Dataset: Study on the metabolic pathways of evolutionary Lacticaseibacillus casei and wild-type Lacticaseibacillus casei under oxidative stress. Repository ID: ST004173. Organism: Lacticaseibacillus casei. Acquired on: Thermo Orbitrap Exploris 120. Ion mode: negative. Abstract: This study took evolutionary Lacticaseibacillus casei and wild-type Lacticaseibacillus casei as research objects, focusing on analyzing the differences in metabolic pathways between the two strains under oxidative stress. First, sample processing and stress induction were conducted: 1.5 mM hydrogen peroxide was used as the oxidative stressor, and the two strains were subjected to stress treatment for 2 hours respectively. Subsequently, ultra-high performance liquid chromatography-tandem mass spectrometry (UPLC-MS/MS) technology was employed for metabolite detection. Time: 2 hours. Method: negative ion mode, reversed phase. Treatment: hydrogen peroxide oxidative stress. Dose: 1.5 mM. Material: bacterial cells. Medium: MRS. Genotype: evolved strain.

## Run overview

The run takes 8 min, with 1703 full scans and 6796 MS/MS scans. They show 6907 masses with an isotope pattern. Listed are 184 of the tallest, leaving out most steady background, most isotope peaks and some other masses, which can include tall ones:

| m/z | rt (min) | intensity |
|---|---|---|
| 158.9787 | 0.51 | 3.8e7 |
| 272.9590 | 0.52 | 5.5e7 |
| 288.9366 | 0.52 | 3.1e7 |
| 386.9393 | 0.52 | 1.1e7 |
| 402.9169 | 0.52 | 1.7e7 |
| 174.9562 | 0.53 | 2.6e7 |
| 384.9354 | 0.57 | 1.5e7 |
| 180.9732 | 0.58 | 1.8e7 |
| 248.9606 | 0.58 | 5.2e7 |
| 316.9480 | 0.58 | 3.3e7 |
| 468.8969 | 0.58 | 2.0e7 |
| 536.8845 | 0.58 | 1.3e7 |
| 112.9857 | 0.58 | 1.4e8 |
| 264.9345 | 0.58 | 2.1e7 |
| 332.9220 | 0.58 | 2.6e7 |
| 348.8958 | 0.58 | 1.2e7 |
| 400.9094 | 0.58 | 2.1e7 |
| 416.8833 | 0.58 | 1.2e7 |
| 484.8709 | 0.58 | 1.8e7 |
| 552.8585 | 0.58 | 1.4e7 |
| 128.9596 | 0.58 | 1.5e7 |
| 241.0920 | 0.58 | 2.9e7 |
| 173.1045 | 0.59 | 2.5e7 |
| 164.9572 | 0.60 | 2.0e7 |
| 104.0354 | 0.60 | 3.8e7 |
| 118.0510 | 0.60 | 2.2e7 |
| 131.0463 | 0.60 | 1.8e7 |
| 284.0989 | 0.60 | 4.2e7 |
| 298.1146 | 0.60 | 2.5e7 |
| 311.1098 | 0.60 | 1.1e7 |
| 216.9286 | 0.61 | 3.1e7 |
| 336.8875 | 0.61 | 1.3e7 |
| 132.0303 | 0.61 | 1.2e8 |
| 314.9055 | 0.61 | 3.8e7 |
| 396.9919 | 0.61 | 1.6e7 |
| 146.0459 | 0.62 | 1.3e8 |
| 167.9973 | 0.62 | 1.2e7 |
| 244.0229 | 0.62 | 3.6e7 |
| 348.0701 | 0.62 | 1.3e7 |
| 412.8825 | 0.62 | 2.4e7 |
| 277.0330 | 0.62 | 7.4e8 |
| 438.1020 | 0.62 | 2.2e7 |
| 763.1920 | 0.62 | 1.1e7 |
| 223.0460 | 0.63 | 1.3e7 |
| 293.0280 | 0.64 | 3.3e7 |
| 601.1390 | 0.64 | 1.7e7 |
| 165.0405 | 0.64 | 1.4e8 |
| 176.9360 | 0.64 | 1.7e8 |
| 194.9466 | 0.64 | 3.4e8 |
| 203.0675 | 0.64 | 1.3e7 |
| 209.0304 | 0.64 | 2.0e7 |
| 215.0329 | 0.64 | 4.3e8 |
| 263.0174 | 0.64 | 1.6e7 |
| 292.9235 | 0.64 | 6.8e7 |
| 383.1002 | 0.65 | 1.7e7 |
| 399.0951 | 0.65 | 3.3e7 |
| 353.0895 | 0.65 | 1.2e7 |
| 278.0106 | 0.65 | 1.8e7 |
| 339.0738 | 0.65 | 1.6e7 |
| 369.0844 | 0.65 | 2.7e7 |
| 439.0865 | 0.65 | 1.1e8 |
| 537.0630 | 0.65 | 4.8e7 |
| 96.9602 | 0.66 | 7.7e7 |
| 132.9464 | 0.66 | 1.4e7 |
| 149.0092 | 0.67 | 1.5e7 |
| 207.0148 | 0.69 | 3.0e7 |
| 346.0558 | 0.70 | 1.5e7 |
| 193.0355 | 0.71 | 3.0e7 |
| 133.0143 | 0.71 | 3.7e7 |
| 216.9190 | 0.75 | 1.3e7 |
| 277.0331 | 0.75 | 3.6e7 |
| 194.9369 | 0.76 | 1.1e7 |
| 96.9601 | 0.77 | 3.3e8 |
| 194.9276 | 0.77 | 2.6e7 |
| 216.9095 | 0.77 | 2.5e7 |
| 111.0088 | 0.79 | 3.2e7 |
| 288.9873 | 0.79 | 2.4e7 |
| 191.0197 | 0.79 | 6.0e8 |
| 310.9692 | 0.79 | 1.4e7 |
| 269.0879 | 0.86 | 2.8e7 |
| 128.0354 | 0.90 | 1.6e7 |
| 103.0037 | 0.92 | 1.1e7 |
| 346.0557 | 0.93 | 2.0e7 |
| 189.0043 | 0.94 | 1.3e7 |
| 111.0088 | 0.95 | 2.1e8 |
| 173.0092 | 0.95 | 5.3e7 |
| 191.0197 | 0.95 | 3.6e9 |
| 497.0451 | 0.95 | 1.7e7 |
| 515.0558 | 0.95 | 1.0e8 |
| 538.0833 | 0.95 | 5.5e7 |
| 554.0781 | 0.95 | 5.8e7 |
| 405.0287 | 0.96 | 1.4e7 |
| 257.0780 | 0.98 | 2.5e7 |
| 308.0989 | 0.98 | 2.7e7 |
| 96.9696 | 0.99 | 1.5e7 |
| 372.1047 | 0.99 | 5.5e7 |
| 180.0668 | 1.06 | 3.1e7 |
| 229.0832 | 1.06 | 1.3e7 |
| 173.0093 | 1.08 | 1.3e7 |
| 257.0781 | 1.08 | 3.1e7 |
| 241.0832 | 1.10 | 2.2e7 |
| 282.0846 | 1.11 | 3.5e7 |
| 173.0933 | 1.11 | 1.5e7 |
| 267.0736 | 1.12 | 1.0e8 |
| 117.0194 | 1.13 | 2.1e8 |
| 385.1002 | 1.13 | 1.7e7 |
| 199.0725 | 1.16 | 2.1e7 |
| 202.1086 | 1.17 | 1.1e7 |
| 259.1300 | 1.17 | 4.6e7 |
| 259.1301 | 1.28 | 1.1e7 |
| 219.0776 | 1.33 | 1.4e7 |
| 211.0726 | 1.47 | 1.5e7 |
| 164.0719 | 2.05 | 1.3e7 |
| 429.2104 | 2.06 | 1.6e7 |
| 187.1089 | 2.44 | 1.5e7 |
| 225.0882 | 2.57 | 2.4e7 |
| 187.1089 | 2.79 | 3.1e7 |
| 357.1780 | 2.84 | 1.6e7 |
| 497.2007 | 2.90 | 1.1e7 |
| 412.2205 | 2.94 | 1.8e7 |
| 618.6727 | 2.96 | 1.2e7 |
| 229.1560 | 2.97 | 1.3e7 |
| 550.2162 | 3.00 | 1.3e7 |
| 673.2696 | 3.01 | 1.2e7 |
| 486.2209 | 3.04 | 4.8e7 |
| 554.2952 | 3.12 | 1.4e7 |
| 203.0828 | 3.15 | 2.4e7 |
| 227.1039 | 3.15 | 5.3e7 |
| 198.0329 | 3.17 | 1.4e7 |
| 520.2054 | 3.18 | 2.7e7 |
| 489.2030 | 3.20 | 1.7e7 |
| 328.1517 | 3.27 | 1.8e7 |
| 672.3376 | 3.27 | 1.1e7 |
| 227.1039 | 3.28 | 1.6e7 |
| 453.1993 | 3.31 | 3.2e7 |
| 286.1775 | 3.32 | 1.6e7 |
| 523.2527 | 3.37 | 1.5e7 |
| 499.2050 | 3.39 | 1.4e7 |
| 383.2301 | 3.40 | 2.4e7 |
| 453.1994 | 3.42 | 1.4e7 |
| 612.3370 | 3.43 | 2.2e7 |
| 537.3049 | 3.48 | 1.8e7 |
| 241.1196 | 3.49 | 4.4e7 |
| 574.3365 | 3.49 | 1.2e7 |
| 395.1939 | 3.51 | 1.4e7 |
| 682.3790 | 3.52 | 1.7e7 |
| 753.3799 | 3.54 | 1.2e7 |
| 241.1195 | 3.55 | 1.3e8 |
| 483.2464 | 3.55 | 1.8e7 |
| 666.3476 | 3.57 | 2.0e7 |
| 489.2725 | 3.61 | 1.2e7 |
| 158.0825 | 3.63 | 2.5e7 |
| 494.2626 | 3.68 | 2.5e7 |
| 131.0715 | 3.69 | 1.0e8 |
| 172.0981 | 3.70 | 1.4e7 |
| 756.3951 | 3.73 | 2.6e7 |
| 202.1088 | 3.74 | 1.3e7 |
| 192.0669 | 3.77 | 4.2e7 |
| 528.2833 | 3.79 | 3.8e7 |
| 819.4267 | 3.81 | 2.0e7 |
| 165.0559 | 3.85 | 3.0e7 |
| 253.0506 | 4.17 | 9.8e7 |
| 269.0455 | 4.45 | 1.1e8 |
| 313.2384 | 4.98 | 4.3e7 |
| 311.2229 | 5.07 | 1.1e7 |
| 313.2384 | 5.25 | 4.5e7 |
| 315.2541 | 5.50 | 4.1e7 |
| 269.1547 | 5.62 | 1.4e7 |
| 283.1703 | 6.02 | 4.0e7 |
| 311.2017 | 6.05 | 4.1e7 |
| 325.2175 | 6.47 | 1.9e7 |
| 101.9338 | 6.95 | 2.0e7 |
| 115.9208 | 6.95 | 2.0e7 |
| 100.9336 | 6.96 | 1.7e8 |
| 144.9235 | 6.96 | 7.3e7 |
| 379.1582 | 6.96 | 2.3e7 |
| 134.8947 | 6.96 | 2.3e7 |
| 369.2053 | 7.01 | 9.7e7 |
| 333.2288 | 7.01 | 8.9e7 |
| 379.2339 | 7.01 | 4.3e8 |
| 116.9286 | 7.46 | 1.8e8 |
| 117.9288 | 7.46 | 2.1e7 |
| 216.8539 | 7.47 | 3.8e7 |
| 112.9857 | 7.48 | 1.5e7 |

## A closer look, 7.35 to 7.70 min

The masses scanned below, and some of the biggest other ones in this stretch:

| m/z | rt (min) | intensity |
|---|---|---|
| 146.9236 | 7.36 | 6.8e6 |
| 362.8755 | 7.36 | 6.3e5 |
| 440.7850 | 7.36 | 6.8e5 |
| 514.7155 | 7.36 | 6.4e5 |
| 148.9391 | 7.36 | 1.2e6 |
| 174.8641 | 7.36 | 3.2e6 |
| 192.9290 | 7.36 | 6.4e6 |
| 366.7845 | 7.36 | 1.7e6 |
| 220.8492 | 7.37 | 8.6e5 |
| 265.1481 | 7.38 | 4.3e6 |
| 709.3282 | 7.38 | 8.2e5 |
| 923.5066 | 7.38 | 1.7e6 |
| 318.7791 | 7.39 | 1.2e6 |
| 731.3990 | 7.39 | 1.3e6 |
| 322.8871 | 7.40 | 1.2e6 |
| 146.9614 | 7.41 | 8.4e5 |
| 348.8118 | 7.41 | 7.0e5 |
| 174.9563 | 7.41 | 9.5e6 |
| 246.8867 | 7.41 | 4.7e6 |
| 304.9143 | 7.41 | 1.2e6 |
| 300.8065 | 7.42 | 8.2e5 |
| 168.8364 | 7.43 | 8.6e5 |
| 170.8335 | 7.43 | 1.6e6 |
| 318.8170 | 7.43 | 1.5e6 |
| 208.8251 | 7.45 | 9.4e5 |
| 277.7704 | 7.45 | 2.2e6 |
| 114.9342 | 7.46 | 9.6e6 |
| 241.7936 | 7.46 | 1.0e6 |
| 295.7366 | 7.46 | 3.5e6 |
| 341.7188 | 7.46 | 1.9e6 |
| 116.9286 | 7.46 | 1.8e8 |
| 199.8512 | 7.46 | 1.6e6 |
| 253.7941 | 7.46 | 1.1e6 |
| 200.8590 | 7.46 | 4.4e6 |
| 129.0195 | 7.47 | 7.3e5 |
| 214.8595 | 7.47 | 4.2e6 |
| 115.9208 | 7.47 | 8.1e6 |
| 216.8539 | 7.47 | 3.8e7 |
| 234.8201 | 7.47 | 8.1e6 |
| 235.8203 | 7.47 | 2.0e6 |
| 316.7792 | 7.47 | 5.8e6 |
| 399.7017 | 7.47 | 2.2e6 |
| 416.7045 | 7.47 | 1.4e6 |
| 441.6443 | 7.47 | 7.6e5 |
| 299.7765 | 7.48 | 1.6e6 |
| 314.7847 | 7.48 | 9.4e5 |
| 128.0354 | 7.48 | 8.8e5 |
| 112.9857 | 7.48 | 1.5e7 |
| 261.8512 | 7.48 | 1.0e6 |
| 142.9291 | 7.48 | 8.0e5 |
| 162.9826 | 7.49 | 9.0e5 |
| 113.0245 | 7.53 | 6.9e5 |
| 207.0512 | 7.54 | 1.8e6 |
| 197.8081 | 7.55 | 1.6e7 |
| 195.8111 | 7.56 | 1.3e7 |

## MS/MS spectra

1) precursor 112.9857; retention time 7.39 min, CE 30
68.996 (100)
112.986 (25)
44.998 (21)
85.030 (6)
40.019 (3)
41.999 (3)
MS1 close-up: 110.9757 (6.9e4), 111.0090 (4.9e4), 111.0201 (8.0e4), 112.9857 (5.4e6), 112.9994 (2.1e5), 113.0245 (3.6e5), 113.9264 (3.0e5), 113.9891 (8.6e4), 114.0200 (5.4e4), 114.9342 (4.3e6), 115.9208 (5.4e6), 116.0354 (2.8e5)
[M-H]- of C2HF3O2, probably Trifluoroacetic acid, O=C(O)C(F)(F)F.
Peaks:
  112.986 C2F3O2- precursor
  68.996 CF3- (CO2 lost)
Structure candidates for C2HF3O2 [M-H]-, most likely first:
  Trifluoroacetic acid, O=C(O)C(F)(F)F: 0.81
  none of these: 0.19

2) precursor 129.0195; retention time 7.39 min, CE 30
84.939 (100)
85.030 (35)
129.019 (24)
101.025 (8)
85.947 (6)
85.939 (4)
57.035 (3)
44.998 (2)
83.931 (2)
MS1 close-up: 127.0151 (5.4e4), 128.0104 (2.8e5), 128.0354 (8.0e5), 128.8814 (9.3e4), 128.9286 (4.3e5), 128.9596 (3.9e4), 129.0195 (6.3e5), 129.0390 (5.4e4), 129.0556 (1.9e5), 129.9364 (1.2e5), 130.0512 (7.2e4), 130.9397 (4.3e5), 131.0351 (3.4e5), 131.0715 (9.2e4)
Likely formula C5H6O4 ([M-H]-, ion C5H5O4-). Much of the strong signal is not assigned to this ion. The spectrum may be mixed.

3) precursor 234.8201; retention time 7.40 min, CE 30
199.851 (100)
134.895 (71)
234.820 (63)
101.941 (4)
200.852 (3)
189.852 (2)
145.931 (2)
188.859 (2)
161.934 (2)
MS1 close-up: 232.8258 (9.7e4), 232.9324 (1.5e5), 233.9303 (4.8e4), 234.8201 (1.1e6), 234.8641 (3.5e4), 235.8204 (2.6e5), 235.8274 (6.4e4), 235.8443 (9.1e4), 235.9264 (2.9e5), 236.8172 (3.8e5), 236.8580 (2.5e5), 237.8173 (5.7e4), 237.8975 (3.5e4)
Likely inorganic or metal-containing ion.

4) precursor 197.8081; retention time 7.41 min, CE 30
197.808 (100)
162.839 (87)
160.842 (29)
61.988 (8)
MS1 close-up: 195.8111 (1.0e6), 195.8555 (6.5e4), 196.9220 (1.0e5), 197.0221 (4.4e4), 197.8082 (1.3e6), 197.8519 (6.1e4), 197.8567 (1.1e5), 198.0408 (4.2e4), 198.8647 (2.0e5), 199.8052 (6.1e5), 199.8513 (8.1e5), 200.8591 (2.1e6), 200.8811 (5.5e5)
Likely inorganic or metal-containing ion. This scan alone may not settle the call.

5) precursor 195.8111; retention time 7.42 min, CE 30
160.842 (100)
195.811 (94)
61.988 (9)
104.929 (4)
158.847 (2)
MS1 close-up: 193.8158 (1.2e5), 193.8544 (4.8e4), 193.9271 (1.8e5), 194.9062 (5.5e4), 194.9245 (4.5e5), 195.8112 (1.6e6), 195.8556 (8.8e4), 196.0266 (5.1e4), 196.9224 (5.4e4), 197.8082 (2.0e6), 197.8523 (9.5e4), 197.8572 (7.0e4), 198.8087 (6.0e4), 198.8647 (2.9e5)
Likely inorganic or metal-containing ion. This scan alone may not settle the call.

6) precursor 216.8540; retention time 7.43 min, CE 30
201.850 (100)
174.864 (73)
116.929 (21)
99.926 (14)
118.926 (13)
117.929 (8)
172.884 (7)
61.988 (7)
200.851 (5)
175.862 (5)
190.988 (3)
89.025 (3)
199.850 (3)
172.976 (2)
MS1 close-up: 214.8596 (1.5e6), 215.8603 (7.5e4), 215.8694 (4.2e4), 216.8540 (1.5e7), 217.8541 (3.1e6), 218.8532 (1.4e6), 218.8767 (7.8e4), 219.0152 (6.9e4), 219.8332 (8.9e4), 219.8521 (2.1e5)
Likely inorganic or metal-containing ion.

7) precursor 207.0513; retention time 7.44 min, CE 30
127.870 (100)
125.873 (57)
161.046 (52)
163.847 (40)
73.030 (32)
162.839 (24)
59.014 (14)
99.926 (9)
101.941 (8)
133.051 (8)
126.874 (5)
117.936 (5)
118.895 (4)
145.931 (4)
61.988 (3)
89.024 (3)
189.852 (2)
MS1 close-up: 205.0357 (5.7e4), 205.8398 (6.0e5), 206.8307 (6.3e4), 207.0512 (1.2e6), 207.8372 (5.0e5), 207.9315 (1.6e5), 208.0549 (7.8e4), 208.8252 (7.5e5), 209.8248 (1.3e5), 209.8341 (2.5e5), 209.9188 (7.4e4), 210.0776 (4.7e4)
Composition C7H11O7-; not identified further. Much of the strong signal is not assigned to this ion.

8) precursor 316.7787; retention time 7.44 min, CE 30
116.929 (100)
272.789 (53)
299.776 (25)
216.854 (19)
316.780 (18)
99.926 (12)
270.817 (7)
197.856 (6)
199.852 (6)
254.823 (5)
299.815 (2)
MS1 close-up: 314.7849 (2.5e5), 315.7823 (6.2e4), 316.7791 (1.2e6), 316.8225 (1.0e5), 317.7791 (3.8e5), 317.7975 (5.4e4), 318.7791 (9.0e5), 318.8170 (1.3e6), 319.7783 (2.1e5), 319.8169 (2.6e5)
Likely inorganic or metal-containing ion.

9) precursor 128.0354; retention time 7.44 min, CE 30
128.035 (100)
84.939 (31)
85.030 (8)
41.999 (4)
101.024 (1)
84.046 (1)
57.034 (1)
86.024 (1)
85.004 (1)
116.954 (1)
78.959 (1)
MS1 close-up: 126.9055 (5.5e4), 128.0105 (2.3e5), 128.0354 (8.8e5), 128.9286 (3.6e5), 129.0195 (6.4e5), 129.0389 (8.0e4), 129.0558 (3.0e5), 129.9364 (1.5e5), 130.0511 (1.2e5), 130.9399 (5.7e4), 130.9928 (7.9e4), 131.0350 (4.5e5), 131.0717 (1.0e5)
Composition C5H6NO3-; not identified further.

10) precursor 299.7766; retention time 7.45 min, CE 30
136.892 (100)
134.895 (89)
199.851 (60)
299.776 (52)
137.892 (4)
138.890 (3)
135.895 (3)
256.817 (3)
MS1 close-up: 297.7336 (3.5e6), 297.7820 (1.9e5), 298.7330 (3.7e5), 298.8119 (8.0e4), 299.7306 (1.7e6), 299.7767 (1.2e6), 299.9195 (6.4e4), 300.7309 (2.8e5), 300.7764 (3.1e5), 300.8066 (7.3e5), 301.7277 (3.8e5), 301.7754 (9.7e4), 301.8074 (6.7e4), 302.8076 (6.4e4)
Likely inorganic or metal-containing ion. The spectrum may be mixed.

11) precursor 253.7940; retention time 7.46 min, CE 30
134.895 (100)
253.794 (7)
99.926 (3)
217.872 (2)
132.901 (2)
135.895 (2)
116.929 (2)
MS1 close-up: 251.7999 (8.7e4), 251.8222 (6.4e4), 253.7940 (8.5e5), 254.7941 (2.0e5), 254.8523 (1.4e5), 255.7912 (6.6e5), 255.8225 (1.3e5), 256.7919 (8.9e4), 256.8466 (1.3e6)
Likely inorganic or metal-containing ion.

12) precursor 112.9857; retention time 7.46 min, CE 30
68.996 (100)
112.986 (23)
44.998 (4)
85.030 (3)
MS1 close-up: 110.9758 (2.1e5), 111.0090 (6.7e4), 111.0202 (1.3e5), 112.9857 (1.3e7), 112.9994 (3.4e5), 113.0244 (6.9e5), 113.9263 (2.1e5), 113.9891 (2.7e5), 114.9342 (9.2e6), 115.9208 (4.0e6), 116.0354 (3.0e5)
[M-H]- of C2HF3O2, probably Trifluoroacetic acid, O=C(O)C(F)(F)F.
Peaks:
  112.986 C2F3O2- precursor
  68.996 CF3- (CO2 lost)
Structure candidates for C2HF3O2 [M-H]-, most likely first:
  Trifluoroacetic acid, O=C(O)C(F)(F)F: 0.82
  none of these: 0.18

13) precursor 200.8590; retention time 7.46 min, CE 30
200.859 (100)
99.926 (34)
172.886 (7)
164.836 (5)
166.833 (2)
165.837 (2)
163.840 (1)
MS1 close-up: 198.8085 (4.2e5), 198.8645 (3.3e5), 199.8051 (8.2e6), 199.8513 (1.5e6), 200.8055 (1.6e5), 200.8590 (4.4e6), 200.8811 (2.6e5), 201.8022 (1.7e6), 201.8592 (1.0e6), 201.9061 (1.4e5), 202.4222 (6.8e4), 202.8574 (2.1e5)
Likely inorganic or metal-containing ion.

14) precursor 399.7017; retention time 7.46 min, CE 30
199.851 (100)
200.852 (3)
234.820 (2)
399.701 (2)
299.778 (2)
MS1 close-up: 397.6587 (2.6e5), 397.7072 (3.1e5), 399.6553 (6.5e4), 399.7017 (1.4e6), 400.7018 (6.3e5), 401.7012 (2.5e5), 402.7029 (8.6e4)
Likely inorganic or metal-containing ion.

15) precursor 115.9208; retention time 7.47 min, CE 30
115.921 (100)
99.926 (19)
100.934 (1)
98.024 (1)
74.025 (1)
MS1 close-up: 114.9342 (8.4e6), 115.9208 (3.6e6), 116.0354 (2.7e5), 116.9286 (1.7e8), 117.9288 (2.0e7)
Likely inorganic or metal-containing ion. This scan alone may not settle the call.

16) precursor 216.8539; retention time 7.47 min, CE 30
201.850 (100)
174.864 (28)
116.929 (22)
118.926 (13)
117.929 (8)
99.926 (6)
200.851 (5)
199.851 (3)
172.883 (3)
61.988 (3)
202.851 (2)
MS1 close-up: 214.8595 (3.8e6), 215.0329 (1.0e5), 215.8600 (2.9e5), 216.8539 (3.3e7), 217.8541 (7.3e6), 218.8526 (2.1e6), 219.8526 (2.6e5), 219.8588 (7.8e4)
Likely inorganic or metal-containing ion.

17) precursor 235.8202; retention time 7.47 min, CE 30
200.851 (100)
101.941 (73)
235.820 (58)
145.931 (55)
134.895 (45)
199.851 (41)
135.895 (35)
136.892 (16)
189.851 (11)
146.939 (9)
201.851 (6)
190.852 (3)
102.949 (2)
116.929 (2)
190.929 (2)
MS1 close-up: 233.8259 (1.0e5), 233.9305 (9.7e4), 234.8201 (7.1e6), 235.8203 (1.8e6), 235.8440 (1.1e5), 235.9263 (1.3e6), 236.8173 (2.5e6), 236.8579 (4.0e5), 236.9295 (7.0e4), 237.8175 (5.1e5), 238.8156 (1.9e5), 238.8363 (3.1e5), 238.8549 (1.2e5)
Likely inorganic or metal-containing ion.

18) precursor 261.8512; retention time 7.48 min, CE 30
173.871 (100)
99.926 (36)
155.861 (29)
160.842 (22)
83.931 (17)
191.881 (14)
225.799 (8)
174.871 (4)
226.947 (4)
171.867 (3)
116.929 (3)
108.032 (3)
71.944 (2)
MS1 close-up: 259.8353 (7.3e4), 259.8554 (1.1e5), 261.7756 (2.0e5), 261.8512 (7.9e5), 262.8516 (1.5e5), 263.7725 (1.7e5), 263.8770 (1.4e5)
Likely inorganic or metal-containing ion.

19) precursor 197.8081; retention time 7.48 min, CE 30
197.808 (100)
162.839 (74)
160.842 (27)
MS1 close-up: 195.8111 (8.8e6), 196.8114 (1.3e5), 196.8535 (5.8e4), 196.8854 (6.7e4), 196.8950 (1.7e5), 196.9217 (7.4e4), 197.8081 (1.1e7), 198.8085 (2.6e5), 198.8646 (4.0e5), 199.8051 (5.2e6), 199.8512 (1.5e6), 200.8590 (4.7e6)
Likely inorganic or metal-containing ion. This scan alone may not settle the call.

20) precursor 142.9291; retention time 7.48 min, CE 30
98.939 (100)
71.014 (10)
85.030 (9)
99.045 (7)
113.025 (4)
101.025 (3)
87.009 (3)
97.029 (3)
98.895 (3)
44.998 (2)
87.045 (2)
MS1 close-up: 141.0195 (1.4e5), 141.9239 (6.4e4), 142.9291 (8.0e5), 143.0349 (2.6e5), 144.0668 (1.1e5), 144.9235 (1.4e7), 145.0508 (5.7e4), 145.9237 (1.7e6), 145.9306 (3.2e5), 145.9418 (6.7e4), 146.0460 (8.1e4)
Likely inorganic or metal-containing ion.

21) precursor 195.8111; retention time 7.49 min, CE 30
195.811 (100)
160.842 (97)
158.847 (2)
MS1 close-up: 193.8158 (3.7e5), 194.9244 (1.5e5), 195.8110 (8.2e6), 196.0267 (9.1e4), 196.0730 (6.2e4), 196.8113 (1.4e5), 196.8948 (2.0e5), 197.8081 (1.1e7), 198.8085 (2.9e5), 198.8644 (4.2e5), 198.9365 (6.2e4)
Likely inorganic or metal-containing ion.

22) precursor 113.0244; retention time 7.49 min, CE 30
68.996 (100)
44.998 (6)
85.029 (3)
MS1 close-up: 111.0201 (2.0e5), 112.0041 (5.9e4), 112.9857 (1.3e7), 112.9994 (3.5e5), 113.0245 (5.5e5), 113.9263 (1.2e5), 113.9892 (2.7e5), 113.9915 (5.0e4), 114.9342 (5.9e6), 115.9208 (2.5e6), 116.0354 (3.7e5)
Likely formula C5H6O3 ([M-H]-, ion C5H5O3-). Much of the strong signal is not assigned to this ion. The spectrum may be mixed.

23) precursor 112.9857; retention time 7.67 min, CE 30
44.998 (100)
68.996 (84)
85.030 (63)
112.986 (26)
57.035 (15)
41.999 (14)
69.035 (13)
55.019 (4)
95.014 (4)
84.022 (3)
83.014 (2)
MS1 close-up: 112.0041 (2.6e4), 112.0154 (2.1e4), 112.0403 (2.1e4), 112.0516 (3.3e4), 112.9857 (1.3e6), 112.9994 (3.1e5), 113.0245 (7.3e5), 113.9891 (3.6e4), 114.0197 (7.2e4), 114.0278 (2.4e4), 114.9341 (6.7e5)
Composition C2F3O2-; not identified further. Much of the strong signal is not assigned to this ion.

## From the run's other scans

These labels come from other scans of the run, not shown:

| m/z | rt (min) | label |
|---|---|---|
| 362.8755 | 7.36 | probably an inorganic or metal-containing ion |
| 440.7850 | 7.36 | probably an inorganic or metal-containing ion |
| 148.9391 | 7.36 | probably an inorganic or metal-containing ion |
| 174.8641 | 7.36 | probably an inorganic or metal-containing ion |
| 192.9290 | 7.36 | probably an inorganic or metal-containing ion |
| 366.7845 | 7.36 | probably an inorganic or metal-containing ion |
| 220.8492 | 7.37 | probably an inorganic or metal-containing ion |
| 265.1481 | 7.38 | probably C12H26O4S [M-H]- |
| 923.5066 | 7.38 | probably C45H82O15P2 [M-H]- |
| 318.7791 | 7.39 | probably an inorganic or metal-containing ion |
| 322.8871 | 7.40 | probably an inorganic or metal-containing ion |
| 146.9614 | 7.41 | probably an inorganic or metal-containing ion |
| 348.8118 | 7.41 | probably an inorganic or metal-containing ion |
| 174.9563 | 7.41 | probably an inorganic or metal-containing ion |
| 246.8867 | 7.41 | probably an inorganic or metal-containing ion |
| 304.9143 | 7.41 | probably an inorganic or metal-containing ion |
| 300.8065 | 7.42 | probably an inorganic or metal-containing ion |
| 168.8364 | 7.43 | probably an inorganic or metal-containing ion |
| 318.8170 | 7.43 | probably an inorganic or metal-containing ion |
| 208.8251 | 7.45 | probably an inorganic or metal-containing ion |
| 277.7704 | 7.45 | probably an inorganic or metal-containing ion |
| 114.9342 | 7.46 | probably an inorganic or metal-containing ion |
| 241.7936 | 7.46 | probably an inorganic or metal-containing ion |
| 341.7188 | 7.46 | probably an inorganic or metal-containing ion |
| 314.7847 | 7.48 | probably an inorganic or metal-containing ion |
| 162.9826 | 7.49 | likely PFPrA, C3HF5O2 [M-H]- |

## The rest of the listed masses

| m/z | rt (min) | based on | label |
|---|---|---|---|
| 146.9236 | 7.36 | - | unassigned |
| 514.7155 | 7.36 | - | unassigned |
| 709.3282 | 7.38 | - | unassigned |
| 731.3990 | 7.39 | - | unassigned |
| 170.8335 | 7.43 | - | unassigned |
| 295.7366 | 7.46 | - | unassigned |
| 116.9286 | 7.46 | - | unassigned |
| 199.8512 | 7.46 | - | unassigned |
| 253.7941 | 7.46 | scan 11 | probably an inorganic or metal-containing ion |
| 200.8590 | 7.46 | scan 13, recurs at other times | probably an inorganic or metal-containing ion (perhaps background, or a peak's tail) |
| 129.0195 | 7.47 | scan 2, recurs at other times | probably C5H6O4 [M-H]- (the spectrum may be mixed) (perhaps background, or a peak's tail) |
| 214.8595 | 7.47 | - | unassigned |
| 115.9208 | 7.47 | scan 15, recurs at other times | probably an inorganic or metal-containing ion (perhaps background, or a peak's tail) |
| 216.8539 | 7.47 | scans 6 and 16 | probably an inorganic or metal-containing ion |
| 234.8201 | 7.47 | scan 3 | probably an inorganic or metal-containing ion |
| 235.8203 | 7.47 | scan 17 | probably an inorganic or metal-containing ion |
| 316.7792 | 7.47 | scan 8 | probably an inorganic or metal-containing ion |
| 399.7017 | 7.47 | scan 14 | probably an inorganic or metal-containing ion |
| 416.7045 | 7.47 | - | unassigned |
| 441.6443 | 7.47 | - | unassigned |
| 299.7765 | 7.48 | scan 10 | probably an inorganic or metal-containing ion |
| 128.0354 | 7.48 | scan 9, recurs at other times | probably C5H6NO3- (perhaps background, or a peak's tail) |
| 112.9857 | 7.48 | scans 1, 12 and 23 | likely Trifluoroacetic acid, C2HF3O2 [M-H]-, usually a lab contaminant |
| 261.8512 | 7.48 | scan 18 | probably an inorganic or metal-containing ion |
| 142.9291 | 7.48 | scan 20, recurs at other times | probably an inorganic or metal-containing ion (perhaps background, or a peak's tail) |
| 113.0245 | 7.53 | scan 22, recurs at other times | probably C5H6O3 [M-H]- (the spectrum may be mixed) (perhaps background, or a peak's tail) |
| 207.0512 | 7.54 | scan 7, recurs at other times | probably C7H11O7- (the spectrum may be mixed) (perhaps background, or a peak's tail) |
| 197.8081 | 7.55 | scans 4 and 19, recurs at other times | probably an inorganic or metal-containing ion (perhaps background, or a peak's tail) |
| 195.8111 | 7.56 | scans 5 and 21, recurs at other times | probably an inorganic or metal-containing ion (perhaps background, or a peak's tail) |